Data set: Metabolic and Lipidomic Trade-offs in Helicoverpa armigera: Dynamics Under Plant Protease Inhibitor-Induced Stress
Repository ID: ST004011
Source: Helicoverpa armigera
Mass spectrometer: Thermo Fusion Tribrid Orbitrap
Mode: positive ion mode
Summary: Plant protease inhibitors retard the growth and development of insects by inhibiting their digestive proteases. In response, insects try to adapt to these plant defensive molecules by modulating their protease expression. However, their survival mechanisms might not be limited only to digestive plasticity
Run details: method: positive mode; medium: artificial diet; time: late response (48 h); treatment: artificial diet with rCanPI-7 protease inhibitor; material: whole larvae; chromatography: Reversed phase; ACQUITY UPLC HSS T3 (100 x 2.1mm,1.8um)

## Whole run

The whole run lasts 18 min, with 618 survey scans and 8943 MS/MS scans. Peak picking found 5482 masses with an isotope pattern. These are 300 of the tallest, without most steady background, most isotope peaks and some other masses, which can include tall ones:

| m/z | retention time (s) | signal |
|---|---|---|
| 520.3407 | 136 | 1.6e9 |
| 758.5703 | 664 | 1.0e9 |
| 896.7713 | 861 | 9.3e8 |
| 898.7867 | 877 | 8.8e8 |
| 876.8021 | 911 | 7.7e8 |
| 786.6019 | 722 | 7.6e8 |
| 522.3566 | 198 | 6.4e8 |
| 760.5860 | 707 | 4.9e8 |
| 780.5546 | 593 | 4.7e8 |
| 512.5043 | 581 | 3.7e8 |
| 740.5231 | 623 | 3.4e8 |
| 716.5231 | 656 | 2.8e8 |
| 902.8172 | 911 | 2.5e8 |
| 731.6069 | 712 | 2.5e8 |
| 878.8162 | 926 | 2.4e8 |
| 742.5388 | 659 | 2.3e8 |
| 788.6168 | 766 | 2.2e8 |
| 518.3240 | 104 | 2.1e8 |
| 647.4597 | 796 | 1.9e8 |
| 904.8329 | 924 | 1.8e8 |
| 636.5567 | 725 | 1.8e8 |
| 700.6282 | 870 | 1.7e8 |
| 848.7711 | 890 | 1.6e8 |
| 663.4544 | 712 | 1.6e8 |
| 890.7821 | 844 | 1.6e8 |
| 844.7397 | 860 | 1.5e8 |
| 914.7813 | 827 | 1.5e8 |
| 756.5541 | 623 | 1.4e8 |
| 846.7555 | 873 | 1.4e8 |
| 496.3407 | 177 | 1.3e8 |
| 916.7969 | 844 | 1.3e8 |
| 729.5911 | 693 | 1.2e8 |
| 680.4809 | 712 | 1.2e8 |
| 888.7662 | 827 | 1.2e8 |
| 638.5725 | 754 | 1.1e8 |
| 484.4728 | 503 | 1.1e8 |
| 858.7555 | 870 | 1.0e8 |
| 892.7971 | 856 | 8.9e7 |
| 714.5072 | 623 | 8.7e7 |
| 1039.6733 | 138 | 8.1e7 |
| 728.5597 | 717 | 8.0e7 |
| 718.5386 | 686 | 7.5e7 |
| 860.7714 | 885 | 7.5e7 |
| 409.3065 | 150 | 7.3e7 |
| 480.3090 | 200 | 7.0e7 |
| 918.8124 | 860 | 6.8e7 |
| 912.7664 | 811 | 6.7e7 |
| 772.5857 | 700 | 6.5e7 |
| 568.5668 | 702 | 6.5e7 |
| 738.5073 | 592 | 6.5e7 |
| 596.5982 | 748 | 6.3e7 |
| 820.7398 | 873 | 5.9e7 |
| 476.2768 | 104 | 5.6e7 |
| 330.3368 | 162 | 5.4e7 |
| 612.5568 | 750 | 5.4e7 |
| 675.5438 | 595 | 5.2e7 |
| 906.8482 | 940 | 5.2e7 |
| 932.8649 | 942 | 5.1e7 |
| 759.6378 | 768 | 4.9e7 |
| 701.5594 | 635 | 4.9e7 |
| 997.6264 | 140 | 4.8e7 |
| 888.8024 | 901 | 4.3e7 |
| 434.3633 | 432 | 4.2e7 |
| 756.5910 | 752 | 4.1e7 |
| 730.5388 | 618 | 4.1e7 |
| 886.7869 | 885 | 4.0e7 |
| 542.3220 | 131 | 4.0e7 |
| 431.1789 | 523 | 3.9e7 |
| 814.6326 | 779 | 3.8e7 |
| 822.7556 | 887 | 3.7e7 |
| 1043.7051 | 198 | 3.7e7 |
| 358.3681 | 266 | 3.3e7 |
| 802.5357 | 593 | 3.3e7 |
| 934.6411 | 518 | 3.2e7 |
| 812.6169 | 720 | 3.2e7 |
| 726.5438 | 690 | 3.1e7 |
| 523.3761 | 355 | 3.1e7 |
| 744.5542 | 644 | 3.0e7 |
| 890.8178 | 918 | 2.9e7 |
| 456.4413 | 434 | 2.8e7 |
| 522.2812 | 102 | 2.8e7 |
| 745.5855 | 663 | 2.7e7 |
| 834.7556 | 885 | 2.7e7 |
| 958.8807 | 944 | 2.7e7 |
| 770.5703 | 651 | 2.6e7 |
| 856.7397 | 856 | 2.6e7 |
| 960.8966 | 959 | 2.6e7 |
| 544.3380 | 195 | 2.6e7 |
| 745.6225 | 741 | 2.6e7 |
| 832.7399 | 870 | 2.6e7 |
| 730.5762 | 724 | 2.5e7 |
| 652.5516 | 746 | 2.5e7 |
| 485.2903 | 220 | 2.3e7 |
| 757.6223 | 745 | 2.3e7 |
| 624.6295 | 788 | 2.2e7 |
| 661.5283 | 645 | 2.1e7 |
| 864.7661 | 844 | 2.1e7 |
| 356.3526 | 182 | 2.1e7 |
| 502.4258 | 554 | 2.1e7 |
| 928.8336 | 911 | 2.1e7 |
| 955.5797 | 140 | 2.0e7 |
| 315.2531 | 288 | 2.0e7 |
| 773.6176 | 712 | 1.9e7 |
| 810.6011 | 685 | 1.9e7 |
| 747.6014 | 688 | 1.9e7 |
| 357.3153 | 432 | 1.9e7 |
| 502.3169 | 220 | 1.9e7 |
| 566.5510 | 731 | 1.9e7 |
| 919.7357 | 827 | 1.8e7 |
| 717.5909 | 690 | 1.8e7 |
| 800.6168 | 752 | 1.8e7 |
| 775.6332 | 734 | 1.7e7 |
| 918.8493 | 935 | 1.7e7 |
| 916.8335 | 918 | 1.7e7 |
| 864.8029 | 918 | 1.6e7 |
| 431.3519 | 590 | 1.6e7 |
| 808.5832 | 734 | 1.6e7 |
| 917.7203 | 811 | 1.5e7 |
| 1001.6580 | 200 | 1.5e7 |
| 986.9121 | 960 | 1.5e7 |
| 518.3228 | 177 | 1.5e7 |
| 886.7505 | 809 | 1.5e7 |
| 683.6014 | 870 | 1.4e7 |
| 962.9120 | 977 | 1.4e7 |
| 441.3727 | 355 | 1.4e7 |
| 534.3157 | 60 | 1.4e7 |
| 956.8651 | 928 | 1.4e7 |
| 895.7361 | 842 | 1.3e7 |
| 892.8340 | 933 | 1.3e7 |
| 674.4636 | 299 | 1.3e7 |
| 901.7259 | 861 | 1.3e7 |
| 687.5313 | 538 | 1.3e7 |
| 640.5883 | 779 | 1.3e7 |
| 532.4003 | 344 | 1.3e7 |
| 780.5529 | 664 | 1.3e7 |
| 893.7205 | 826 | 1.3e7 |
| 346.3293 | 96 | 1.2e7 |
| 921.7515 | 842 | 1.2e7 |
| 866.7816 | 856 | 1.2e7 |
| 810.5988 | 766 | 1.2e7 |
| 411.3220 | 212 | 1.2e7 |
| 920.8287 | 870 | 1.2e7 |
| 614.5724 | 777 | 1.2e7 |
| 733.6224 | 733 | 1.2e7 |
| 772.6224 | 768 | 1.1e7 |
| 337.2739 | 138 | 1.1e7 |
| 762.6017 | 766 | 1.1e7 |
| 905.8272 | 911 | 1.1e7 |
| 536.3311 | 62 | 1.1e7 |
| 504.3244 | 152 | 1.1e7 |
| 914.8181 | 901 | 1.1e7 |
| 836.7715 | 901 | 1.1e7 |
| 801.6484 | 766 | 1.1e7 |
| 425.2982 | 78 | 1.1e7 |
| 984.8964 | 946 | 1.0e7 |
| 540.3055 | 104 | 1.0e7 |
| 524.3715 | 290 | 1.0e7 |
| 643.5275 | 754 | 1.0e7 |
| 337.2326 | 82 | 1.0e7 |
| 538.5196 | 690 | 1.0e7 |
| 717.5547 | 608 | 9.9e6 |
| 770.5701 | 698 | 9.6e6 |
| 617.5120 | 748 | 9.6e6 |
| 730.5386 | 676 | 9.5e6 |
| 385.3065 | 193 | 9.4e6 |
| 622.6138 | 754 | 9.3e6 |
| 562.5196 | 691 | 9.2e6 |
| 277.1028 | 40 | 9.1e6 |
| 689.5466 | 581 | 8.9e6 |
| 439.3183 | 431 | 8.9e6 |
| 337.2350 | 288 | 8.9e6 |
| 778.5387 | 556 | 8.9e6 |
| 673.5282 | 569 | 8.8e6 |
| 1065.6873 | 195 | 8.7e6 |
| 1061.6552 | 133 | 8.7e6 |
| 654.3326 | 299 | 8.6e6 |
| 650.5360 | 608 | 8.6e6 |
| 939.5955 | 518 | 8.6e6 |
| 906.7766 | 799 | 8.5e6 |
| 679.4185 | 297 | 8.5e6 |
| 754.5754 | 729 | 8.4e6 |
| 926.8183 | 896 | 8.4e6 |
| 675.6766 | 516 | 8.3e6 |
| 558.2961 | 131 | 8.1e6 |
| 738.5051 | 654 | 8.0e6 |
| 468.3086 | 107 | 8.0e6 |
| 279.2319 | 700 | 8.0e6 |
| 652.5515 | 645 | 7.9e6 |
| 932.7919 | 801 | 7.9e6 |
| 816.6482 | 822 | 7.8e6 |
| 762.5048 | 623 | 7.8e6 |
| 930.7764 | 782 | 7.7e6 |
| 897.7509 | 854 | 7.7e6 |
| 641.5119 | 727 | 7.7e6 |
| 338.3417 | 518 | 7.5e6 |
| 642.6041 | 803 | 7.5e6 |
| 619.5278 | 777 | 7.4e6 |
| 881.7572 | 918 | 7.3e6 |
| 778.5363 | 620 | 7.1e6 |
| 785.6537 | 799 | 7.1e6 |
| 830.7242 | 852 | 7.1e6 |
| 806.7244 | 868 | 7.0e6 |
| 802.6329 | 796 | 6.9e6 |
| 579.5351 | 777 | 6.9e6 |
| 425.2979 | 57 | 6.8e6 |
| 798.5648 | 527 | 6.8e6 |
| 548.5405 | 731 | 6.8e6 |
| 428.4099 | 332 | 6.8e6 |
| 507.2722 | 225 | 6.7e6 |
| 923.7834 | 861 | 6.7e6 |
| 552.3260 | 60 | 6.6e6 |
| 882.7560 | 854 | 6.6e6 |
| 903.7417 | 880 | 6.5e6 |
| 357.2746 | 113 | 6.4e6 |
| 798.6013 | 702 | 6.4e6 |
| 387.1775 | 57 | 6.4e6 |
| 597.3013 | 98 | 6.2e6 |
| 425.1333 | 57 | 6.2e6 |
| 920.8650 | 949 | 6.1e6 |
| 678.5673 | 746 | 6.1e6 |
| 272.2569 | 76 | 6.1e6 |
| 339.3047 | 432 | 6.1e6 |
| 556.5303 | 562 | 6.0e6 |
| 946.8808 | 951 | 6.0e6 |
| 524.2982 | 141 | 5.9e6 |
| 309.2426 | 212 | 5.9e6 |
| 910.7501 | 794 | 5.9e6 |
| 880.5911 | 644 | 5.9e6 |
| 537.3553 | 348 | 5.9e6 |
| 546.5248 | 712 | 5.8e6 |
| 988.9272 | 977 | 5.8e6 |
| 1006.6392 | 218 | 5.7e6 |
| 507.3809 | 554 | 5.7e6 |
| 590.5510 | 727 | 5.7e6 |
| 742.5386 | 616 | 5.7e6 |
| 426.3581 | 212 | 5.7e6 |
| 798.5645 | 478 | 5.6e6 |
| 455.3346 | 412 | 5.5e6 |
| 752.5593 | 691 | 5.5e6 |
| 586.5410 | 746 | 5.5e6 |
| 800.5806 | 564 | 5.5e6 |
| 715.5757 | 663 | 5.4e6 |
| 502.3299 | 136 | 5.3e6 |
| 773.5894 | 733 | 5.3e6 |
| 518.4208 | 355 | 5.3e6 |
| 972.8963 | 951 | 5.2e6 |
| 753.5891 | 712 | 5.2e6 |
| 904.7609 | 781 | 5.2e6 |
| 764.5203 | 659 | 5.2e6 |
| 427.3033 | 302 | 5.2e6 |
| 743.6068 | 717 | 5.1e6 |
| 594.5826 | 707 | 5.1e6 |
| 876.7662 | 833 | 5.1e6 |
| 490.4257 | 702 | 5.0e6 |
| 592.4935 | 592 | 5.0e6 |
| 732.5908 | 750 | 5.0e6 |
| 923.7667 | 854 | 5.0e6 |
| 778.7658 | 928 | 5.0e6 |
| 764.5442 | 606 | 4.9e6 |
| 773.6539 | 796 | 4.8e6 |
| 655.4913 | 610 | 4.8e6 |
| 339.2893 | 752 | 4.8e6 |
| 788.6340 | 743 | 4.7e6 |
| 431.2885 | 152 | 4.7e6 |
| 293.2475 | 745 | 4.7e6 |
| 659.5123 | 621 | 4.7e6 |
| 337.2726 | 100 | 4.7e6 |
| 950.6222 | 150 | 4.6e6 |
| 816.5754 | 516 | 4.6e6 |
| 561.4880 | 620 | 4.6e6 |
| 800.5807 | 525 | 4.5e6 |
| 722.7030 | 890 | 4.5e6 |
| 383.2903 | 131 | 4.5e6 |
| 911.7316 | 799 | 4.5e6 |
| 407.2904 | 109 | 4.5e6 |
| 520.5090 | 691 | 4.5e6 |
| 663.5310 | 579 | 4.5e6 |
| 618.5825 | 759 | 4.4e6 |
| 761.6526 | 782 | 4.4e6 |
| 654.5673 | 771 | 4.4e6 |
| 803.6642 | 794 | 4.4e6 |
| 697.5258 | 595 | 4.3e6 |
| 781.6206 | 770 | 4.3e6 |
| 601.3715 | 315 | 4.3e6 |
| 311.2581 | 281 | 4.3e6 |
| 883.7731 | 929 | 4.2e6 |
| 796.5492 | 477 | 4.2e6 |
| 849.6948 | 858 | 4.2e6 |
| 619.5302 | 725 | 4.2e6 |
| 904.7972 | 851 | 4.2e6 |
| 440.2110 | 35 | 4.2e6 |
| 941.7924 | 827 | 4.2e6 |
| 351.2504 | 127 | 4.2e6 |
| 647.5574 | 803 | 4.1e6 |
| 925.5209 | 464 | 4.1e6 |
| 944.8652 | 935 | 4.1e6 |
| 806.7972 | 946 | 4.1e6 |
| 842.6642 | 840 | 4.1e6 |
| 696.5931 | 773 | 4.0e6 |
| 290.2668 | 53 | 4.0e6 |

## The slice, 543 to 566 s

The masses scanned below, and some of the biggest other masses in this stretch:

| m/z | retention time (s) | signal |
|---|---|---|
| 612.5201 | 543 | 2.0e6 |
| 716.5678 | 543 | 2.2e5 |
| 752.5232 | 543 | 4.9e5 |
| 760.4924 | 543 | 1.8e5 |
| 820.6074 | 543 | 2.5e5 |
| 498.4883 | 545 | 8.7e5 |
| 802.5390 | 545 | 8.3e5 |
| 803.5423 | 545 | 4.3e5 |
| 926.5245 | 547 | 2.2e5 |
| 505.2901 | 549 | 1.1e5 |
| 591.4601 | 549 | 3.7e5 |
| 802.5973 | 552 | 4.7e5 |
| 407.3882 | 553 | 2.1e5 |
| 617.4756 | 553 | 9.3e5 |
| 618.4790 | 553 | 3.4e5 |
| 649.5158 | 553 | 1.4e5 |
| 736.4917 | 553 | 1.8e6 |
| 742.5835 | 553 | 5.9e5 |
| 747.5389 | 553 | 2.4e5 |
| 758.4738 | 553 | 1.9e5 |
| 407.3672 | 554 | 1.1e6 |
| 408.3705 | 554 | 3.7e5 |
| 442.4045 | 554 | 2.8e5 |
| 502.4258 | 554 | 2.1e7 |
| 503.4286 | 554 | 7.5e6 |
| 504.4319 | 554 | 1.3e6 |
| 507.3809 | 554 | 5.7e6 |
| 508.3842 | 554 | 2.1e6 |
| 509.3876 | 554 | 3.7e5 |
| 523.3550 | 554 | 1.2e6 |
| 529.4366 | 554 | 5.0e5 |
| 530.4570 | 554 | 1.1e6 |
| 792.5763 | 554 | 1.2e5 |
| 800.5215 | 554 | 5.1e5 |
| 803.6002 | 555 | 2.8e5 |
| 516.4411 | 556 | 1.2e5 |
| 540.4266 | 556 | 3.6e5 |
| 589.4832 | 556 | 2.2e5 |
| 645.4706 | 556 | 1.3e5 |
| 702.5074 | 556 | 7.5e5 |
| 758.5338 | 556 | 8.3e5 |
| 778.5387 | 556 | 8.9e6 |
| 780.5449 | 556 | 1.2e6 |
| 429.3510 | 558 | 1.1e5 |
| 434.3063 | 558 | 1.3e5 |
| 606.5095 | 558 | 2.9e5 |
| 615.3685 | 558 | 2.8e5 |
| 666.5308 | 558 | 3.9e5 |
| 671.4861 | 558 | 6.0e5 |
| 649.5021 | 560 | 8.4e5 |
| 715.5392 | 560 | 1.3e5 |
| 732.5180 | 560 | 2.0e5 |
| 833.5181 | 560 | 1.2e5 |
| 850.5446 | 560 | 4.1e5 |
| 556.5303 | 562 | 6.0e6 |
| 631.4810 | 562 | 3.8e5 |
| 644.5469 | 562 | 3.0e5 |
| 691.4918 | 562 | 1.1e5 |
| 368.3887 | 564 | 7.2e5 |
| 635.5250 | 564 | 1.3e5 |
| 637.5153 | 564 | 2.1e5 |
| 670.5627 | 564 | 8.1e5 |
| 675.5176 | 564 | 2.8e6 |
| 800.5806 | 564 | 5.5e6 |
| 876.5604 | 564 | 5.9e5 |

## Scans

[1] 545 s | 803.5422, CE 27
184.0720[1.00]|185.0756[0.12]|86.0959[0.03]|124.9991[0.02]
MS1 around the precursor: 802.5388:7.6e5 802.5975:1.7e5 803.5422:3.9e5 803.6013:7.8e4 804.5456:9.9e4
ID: Composition C46H77NO8P+; not identified further. Confidence 0.93. Class: Glycerophospholipids. What was isolated is the M+1 isotope of that ion.

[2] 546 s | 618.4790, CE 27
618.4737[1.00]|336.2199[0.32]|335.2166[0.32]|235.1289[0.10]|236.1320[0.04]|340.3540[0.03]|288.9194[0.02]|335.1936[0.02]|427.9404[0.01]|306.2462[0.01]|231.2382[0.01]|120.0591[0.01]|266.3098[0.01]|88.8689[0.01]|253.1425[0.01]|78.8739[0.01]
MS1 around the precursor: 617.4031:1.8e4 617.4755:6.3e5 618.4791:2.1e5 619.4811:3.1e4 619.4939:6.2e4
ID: Ion C36H66NaO6+, likely [M+Na]+ of C36H66O6; structure open. Confidence 0.84. Class: Fatty Acyls. What was isolated is the M+1 isotope of that ion.

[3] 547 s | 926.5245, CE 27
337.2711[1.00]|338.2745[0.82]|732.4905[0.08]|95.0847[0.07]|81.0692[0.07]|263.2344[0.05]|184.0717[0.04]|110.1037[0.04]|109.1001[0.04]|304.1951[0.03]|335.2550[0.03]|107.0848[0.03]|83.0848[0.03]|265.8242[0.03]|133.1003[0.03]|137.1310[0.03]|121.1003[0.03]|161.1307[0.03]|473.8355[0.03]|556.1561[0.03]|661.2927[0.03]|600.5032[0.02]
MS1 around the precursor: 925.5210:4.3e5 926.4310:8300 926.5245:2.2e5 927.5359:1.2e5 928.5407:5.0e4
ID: Tentatively DLCL 36:4, CCCCCC=CC=CCCCCCCCCC(=O)OCC(O)COP(=O)(O)OCC(O)COP(=O)(O)OCC(O)COC(=O)CCCCCCCCC=CC=CCCCCC or a related isomer (C45H82O15P2, [M+H]+). Confidence 0.69. Class: Glycerophospholipids. What was isolated is the M+1 isotope of that ion.

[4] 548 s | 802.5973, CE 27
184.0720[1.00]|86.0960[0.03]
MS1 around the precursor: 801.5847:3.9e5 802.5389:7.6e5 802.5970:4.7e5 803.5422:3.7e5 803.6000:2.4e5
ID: [M+H]+ of PC 36:2;O, C44H84NO9P. Confidence 0.93.
Assigned peaks:
  184.0720 C5H15NO4P+

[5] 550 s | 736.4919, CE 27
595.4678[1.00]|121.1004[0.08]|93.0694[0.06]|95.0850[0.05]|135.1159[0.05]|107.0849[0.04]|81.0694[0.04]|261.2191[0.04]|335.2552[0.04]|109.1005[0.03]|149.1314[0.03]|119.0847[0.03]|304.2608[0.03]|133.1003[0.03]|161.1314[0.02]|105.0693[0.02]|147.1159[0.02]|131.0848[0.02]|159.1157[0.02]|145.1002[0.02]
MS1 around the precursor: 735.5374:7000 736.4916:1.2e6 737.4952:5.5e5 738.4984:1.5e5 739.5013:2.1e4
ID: Level 3: PE 36:6 | C41H70NO8P | [M+H]+. Only the total of carbons and double bonds is known.
Assigned peaks:
  595.4678 C39H63O4+
  135.1159 C10H15+
  121.1004 C9H13+
  107.0849 C8H11+
  95.0850 C7H11+
  93.0694 C7H9+
  81.0694 C6H9+

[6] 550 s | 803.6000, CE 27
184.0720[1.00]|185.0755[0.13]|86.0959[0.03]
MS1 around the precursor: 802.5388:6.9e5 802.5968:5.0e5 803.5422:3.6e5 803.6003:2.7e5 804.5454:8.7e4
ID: Probably PC 36:2;O, C44H84NO9P, as [M+H]+. What was isolated is the M+1 isotope of that ion. Confidence 0.87. The spectrum may be mixed.

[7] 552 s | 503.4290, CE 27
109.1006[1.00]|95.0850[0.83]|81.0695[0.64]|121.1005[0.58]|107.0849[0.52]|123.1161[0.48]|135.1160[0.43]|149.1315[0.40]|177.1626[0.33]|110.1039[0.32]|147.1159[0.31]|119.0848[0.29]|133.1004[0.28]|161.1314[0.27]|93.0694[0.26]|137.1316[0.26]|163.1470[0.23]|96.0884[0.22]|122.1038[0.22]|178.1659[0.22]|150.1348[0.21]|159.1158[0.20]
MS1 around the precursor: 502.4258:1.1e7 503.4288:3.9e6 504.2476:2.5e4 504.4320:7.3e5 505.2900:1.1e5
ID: Ion C32H56NO3+, likely [M+NH4]+ of C32H52O3; structure open. What was isolated is the M+1 isotope of that ion. Confidence 0.88.

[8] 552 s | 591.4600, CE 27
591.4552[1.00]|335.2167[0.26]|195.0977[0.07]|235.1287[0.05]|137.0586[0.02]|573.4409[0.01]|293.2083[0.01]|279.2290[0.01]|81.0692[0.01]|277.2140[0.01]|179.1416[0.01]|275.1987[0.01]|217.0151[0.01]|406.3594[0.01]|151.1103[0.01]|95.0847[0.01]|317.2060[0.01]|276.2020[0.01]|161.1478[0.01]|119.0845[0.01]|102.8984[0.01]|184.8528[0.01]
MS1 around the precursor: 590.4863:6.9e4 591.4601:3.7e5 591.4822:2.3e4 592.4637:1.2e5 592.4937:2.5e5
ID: Ion C34H64NaO6+, likely [M+Na]+ of C34H64O6; structure open. Confidence 0.85. Class: Fatty Acyls. Another ion of the same compound would help confirm this.
Assigned peaks:
  591.4552 precursor
  335.2167 C18H32NaO4+
  293.2083 C18H29O3+
  277.2140 C18H29O2+
  235.1287 C12H20NaO3+
  195.0977 C9H16NaO3+
  137.0586 C8H9O2+
  81.0692 C6H9+

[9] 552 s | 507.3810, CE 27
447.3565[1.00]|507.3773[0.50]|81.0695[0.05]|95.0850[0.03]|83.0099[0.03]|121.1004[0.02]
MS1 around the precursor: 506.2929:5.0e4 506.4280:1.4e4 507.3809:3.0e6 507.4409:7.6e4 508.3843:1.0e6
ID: Ion C32H52NaO3+, likely [M+Na]+ of C32H52O3; structure open. Confidence 0.82. Class: Prenol lipids.
Assigned peaks:
  507.3773 precursor
  447.3565 C30H48NaO+ (loss of C2H4O2)
  81.0695 C6H9+

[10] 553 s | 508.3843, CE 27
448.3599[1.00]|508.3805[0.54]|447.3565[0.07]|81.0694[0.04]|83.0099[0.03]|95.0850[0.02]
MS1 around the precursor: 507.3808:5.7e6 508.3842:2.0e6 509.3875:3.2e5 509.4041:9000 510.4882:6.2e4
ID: Composition C32H52NaO3+; not identified further. What was isolated is the M+1 isotope of that ion.

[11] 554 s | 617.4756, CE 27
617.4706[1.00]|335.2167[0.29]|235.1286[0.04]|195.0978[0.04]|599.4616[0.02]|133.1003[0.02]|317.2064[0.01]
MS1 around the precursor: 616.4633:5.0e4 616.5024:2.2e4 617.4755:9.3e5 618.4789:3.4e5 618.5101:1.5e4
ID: Ion C36H66NaO6+, likely [M+Na]+ of C36H66O6; structure open. Confidence 0.90. Class: Fatty Acyls.
Assigned peaks:
  617.4706 precursor
  599.4616 C36H64NaO5+ (loss of H2O)
  335.2167 C18H32NaO4+
  235.1286 C12H20NaO3+
  195.0978 C9H16NaO3+
  133.1003 C10H13+

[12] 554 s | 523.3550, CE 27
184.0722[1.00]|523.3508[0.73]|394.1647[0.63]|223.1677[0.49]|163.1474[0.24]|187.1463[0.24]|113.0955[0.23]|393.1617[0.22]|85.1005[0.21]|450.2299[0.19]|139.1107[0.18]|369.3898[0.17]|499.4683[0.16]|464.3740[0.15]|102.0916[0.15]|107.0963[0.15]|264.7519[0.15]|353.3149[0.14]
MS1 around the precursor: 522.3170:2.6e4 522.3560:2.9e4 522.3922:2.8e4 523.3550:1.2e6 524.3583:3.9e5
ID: Comes out with scan 9, and the two masses fit one molecule, C32H52O3, as [M+Na]+ there and [M+K]+ here. Going by this scan only: By mass alone: 163.1474 C12H19+, 139.1107 C9H15O+, 113.0955 C7H13O+, 85.1005 C6H13+.

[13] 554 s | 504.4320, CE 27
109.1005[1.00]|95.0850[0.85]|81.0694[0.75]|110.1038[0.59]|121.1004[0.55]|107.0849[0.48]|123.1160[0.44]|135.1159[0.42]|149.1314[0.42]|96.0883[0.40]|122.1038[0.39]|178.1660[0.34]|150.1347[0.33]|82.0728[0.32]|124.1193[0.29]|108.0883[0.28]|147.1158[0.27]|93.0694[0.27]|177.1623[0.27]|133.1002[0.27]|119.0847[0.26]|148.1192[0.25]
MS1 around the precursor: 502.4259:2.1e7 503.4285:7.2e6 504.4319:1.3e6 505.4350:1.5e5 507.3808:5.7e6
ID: Ion C32H56NO3+, likely [M+NH4]+ of C32H52O3; structure open. What was isolated is the M+2 isotope of that ion. Confidence 0.79.

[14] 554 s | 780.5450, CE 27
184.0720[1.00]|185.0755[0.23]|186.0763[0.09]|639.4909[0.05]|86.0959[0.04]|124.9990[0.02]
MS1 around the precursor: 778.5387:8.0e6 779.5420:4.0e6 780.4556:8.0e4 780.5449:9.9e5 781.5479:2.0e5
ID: Probably PC 36:6, C44H76NO8P, as [M+H]+. What was isolated is the M+2 isotope of that ion. Confidence 0.85.

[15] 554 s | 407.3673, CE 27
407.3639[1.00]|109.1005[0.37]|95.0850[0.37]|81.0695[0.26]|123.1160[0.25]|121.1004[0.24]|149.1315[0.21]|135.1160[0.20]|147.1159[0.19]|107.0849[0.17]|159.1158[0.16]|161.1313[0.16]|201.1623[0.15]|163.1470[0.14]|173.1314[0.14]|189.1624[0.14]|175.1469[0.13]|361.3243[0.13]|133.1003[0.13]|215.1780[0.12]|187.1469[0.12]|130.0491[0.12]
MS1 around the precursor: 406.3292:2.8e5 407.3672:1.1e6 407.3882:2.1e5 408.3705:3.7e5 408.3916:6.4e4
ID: Composition C30H47+; not identified further. Confidence 0.97.
Assigned peaks:
  407.3639 precursor
  215.1780 C16H23+
  201.1623 C15H21+
  189.1624 C14H21+
  187.1469 C14H19+
  175.1469 C13H19+
  173.1314 C13H17+
  163.1470 C12H19+
  161.1313 C12H17+
  159.1158 C12H15+
  149.1315 C11H17+
  147.1159 C11H15+
  135.1160 C10H15+
  133.1003 C10H13+
  123.1160 C9H15+
  121.1004 C9H13+
  109.1005 C8H13+
  107.0849 C8H11+
  95.0850 C7H11+
  81.0695 C6H9+

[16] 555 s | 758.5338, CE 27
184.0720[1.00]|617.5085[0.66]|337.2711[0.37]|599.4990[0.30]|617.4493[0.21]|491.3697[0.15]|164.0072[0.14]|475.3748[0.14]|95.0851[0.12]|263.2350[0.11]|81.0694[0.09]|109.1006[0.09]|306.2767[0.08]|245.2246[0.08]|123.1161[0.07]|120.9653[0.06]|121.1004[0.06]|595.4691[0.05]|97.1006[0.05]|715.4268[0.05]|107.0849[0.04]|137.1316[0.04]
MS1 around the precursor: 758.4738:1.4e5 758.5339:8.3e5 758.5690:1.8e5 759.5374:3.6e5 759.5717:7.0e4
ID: Composition C41H77NO9P+; not identified further. Confidence 0.92. Class: Glycerophospholipids.
Assigned peaks:
  617.5085 C39H69O5+
  617.4493 C34H66O7P+
  599.4990 C39H67O4+
  595.4691 C39H63O4+
  491.3697 C30H51O5+
  475.3748 C30H51O4+
  337.2711 C21H37O3+
  306.2767 C20H36NO+
  263.2350 C18H31O+
  245.2246 C18H29+
  184.0720 C5H15NO4P+
  123.1161 C9H15+
  121.1004 C9H13+
  109.1006 C8H13+
  97.1006 C7H13+
  95.0851 C7H11+
  81.0694 C6H9+

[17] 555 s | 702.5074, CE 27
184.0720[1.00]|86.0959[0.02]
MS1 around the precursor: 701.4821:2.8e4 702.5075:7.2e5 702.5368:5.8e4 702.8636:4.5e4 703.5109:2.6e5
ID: Fragments are those of a phosphatidylcholine. Mass fits PC 30:2, C38H72NO8P, as [M+H]+.
Assigned peaks:
  184.0720 C5H15NO4P+

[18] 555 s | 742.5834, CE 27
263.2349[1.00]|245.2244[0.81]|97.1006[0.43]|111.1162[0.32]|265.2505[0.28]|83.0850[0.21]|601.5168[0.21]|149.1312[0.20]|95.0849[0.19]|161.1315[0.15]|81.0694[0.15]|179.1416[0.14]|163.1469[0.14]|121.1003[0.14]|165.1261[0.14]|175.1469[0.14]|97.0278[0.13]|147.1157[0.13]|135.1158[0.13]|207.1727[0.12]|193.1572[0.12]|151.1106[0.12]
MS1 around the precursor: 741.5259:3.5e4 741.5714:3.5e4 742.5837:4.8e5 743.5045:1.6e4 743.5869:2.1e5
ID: Best ion formula, uncertain: C42H80NO9+. Confidence 0.51.
Assigned peaks:
  601.5168 C39H69O4+
  265.2505 C18H33O+
  263.2349 C18H31O+
  245.2244 C18H29+
  207.1727 C14H23O+
  193.1572 C13H21O+
  179.1416 C12H19O+
  175.1469 C13H19+
  165.1261 C11H17O+
  163.1469 C12H19+
  161.1315 C12H17+
  151.1106 C10H15O+
  149.1312 C11H17+
  147.1157 C11H15+
  135.1158 C10H15+
  121.1003 C9H13+
  111.1162 C8H15+
  97.1006 C7H13+
  97.0278 C5H5O2+
  95.0849 C7H11+
  83.0850 C6H11+
  81.0694 C6H9+

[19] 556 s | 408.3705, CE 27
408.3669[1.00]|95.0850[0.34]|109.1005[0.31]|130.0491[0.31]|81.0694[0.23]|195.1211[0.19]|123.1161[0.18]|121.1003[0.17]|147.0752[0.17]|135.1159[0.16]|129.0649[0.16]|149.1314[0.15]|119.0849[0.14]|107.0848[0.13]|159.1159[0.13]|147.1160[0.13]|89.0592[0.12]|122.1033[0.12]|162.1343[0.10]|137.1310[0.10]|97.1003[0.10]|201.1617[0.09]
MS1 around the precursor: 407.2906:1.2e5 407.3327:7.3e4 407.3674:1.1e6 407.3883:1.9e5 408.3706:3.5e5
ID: Composition C30H47+; not identified further. What was isolated is the M+1 isotope of that ion. Confidence 0.95.

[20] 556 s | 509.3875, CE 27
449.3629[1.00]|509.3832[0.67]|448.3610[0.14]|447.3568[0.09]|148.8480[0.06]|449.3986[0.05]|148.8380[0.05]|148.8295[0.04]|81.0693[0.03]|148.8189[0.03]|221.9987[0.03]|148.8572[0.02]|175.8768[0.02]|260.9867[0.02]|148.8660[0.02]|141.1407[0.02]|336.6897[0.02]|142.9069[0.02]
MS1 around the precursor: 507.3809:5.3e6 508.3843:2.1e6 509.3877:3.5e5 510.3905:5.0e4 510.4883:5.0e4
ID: Best ion formula, uncertain: C32H52NaO3+. What was isolated is the M+2 isotope of that ion.

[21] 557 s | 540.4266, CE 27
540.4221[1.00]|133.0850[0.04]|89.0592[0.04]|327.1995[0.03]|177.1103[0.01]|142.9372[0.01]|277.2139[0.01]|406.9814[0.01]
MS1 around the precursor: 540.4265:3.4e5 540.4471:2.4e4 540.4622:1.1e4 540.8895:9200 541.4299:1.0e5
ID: Best ion formula, uncertain: C31H58NO6+. A better scan would help confirm this. Confidence 0.84.
Assigned peaks:
  540.4221 precursor
  277.2139 C18H29O2+

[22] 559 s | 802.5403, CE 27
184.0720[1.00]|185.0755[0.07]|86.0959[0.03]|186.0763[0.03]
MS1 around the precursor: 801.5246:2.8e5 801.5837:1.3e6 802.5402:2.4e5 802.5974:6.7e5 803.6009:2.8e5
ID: Best ion formula, uncertain: C44H78NNaO8P+. Confidence 0.87. Class: Glycerophospholipids. The spectrum may be mixed.

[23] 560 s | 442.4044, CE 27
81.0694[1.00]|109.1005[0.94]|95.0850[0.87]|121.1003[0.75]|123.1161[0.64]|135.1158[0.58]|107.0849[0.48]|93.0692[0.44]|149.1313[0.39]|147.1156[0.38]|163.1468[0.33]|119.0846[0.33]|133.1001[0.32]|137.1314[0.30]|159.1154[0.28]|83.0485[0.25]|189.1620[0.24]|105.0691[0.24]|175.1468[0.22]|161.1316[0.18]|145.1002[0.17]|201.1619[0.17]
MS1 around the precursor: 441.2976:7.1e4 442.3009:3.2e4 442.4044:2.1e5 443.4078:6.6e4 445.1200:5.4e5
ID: Composition C30H52NO+; not identified further. Confidence 0.98. Class: Prenol lipids.
Assigned peaks:
  201.1619 C15H21+
  189.1620 C14H21+
  175.1468 C13H19+
  163.1468 C12H19+
  161.1316 C12H17+
  159.1154 C12H15+
  149.1313 C11H17+
  147.1156 C11H15+
  145.1002 C11H13+
  137.1314 C10H17+
  135.1158 C10H15+
  133.1001 C10H13+
  123.1161 C9H15+
  121.1003 C9H13+
  119.0846 C9H11+
  109.1005 C8H13+
  107.0849 C8H11+
  105.0691 C8H9+
  95.0850 C7H11+
  93.0692 C7H9+
  83.0485 C5H7O+
  81.0694 C6H9+

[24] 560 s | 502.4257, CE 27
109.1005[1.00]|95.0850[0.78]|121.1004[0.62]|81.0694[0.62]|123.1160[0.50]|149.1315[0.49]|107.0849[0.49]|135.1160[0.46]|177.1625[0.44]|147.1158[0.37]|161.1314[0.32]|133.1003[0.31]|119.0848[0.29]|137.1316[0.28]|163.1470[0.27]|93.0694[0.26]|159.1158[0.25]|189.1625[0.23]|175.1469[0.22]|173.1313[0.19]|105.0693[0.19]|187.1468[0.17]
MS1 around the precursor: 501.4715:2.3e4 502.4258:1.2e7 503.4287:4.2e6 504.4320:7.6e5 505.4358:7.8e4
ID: Comes out with scan 9, and the two masses fit one molecule, C32H52O3, as [M+Na]+ there and [M+NH4]+ here. That would make the ion C32H56NO3+.
Assigned peaks:
  189.1625 C14H21+
  187.1468 C14H19+
  177.1625 C13H21+
  175.1469 C13H19+
  173.1313 C13H17+
  163.1470 C12H19+
  161.1314 C12H17+
  159.1158 C12H15+
  149.1315 C11H17+
  147.1158 C11H15+
  137.1316 C10H17+
  135.1160 C10H15+
  133.1003 C10H13+
  123.1160 C9H15+
  121.1004 C9H13+
  119.0848 C9H11+
  109.1005 C8H13+
  107.0849 C8H11+
  105.0693 C8H9+
  95.0850 C7H11+
  93.0694 C7H9+
  81.0694 C6H9+

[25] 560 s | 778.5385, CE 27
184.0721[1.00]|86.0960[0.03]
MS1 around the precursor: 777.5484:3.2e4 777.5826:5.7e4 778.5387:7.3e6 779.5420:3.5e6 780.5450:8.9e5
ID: Ion C44H77NO8P+, likely [M+H]+ of C44H76NO8P; structure open. Confidence 0.97. Class: Glycerophospholipids.
Assigned peaks:
  184.0721 C5H15NO4P+

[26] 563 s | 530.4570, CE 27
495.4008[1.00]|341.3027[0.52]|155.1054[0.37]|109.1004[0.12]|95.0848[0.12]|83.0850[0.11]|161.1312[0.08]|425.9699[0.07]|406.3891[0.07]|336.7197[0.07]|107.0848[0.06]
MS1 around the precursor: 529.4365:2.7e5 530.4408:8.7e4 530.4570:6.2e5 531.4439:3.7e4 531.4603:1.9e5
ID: By mass alone: 161.1312 C12H17+, 155.1054 C9H15O2+, 109.1004 C8H13+, 107.0848 C8H11+, 95.0848 C7H11+, 83.0850 C6H11+.

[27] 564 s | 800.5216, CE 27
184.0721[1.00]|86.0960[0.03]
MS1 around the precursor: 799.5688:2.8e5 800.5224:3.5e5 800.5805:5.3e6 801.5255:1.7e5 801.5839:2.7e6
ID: Comes out with scan 25, and the two masses fit one molecule, C44H76NO8P, as [M+H]+ there and [M+Na]+ here. Without that clue: Ion C46H75NO8P+, likely [M+H]+ of C46H74NO8P; structure open. Confidence 0.96. Class: Glycerophospholipids.
Assigned peaks:
  184.0721 C5H15NO4P+

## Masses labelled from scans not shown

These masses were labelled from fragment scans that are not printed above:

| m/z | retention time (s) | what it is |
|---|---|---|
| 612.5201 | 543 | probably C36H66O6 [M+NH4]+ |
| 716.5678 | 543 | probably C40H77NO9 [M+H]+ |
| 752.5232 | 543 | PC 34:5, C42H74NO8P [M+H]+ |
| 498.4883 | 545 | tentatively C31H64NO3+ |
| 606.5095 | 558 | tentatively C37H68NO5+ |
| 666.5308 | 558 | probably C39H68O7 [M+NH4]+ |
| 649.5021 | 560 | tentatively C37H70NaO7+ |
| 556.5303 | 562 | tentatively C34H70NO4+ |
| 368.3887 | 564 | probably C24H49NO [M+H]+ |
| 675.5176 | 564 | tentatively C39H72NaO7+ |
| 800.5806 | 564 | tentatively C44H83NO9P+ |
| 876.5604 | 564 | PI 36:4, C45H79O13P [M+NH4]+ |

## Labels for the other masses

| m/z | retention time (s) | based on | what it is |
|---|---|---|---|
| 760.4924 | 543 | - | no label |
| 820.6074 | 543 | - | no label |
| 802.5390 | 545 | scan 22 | tentatively C44H78NNaO8P+ (the spectrum may be mixed) |
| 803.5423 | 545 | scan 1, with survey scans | probably an isotope peak of 802.5390 |
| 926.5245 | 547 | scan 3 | perhaps an isotope peak of C45H83O15P2+ |
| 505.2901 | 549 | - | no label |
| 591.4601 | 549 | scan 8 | probably C34H64O6 [M+Na]+ |
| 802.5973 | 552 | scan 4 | PC 36:2;O, C44H84NO9P [M+H]+ |
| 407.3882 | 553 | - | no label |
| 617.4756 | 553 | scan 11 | probably C36H66O6 [M+Na]+ |
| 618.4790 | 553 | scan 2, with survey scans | probably an isotope peak of 617.4756 |
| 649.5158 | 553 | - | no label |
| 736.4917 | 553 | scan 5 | PE 36:6, C41H70NO8P [M+H]+ |
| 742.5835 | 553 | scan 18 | tentatively C42H80NO9+ |
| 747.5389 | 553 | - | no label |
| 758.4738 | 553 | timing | probably [M+Na]+ of the molecule that gives 736.4917 (PE 36:6) |
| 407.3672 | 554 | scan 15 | C30H47+ |
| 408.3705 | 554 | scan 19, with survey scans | probably an isotope peak of 407.3672 |
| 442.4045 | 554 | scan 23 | C30H52NO+ |
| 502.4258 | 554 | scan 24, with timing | probably [M+NH4]+ of the molecule that gives 507.3809 (C32H52O3) |
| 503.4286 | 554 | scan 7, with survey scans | probably an isotope peak of 502.4258 |
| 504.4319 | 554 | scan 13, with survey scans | probably an isotope peak of 502.4258 |
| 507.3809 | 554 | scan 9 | probably C32H52O3 [M+Na]+ |
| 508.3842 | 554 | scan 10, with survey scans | probably an isotope peak of 507.3809 |
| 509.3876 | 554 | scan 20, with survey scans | probably an isotope peak of 507.3809 |
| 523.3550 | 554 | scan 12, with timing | probably [M+K]+ of the molecule that gives 507.3809 (C32H52O3) |
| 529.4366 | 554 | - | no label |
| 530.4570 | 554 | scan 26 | no label |
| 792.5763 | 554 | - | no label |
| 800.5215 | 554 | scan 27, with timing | probably C46H74NO8P [M+H]+, though it may just be [M+Na]+ of the molecule that gives 778.5387 (C44H76NO8P) |
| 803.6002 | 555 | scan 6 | perhaps an isotope peak of C44H85NO9P+ |
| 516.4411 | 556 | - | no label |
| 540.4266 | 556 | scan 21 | tentatively C31H58NO6+ |
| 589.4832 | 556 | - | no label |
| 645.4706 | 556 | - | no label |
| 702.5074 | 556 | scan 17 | PC 30:2, C38H72NO8P [M+H]+ |
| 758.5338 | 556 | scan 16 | C41H77NO9P+ |
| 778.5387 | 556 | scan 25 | probably C44H76NO8P [M+H]+ |
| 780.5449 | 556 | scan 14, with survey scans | probably an isotope peak of 778.5387 |
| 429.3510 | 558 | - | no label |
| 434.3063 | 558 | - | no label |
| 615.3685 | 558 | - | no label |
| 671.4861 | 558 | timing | probably [M+Na]+ of the molecule that gives 666.5308 (C39H68O7) |
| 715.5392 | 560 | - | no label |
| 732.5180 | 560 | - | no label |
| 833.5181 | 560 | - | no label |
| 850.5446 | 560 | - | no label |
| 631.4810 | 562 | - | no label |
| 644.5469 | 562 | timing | probably [M+NH4]+ of the molecule that gives 649.5021 (tentatively C37H70O7) |
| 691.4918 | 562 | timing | probably [M+K]+ of the molecule that gives 675.5176 (tentatively C39H72O7) |
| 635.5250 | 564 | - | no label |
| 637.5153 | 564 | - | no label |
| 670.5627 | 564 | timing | probably [M+NH4]+ of the molecule that gives 675.5176 (tentatively C39H72O7) |

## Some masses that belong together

- At 553 s, 2 masses probably come from one molecule, PE 36:6 (C41H70NO8P): 736.4917 [M+H]+ and 758.4738 [M+Na]+.
- At 554 s, 3 masses probably come from one molecule, C32H52O3: 507.3809 [M+Na]+, 502.4258 [M+NH4]+ and 523.3550 [M+K]+.
- At 558 s, 2 masses probably come from one molecule, C39H68O7: 666.5308 [M+NH4]+ and 671.4861 [M+Na]+.
- At 560 s, 2 masses probably come from one molecule, C37H70O7: 649.5021 [M+Na]+ and 644.5469 [M+NH4]+.
- At 564 s, 3 masses probably come from one molecule, C39H72O7: 675.5176 [M+Na]+, 670.5627 [M+NH4]+ and 691.4918 [M+K]+.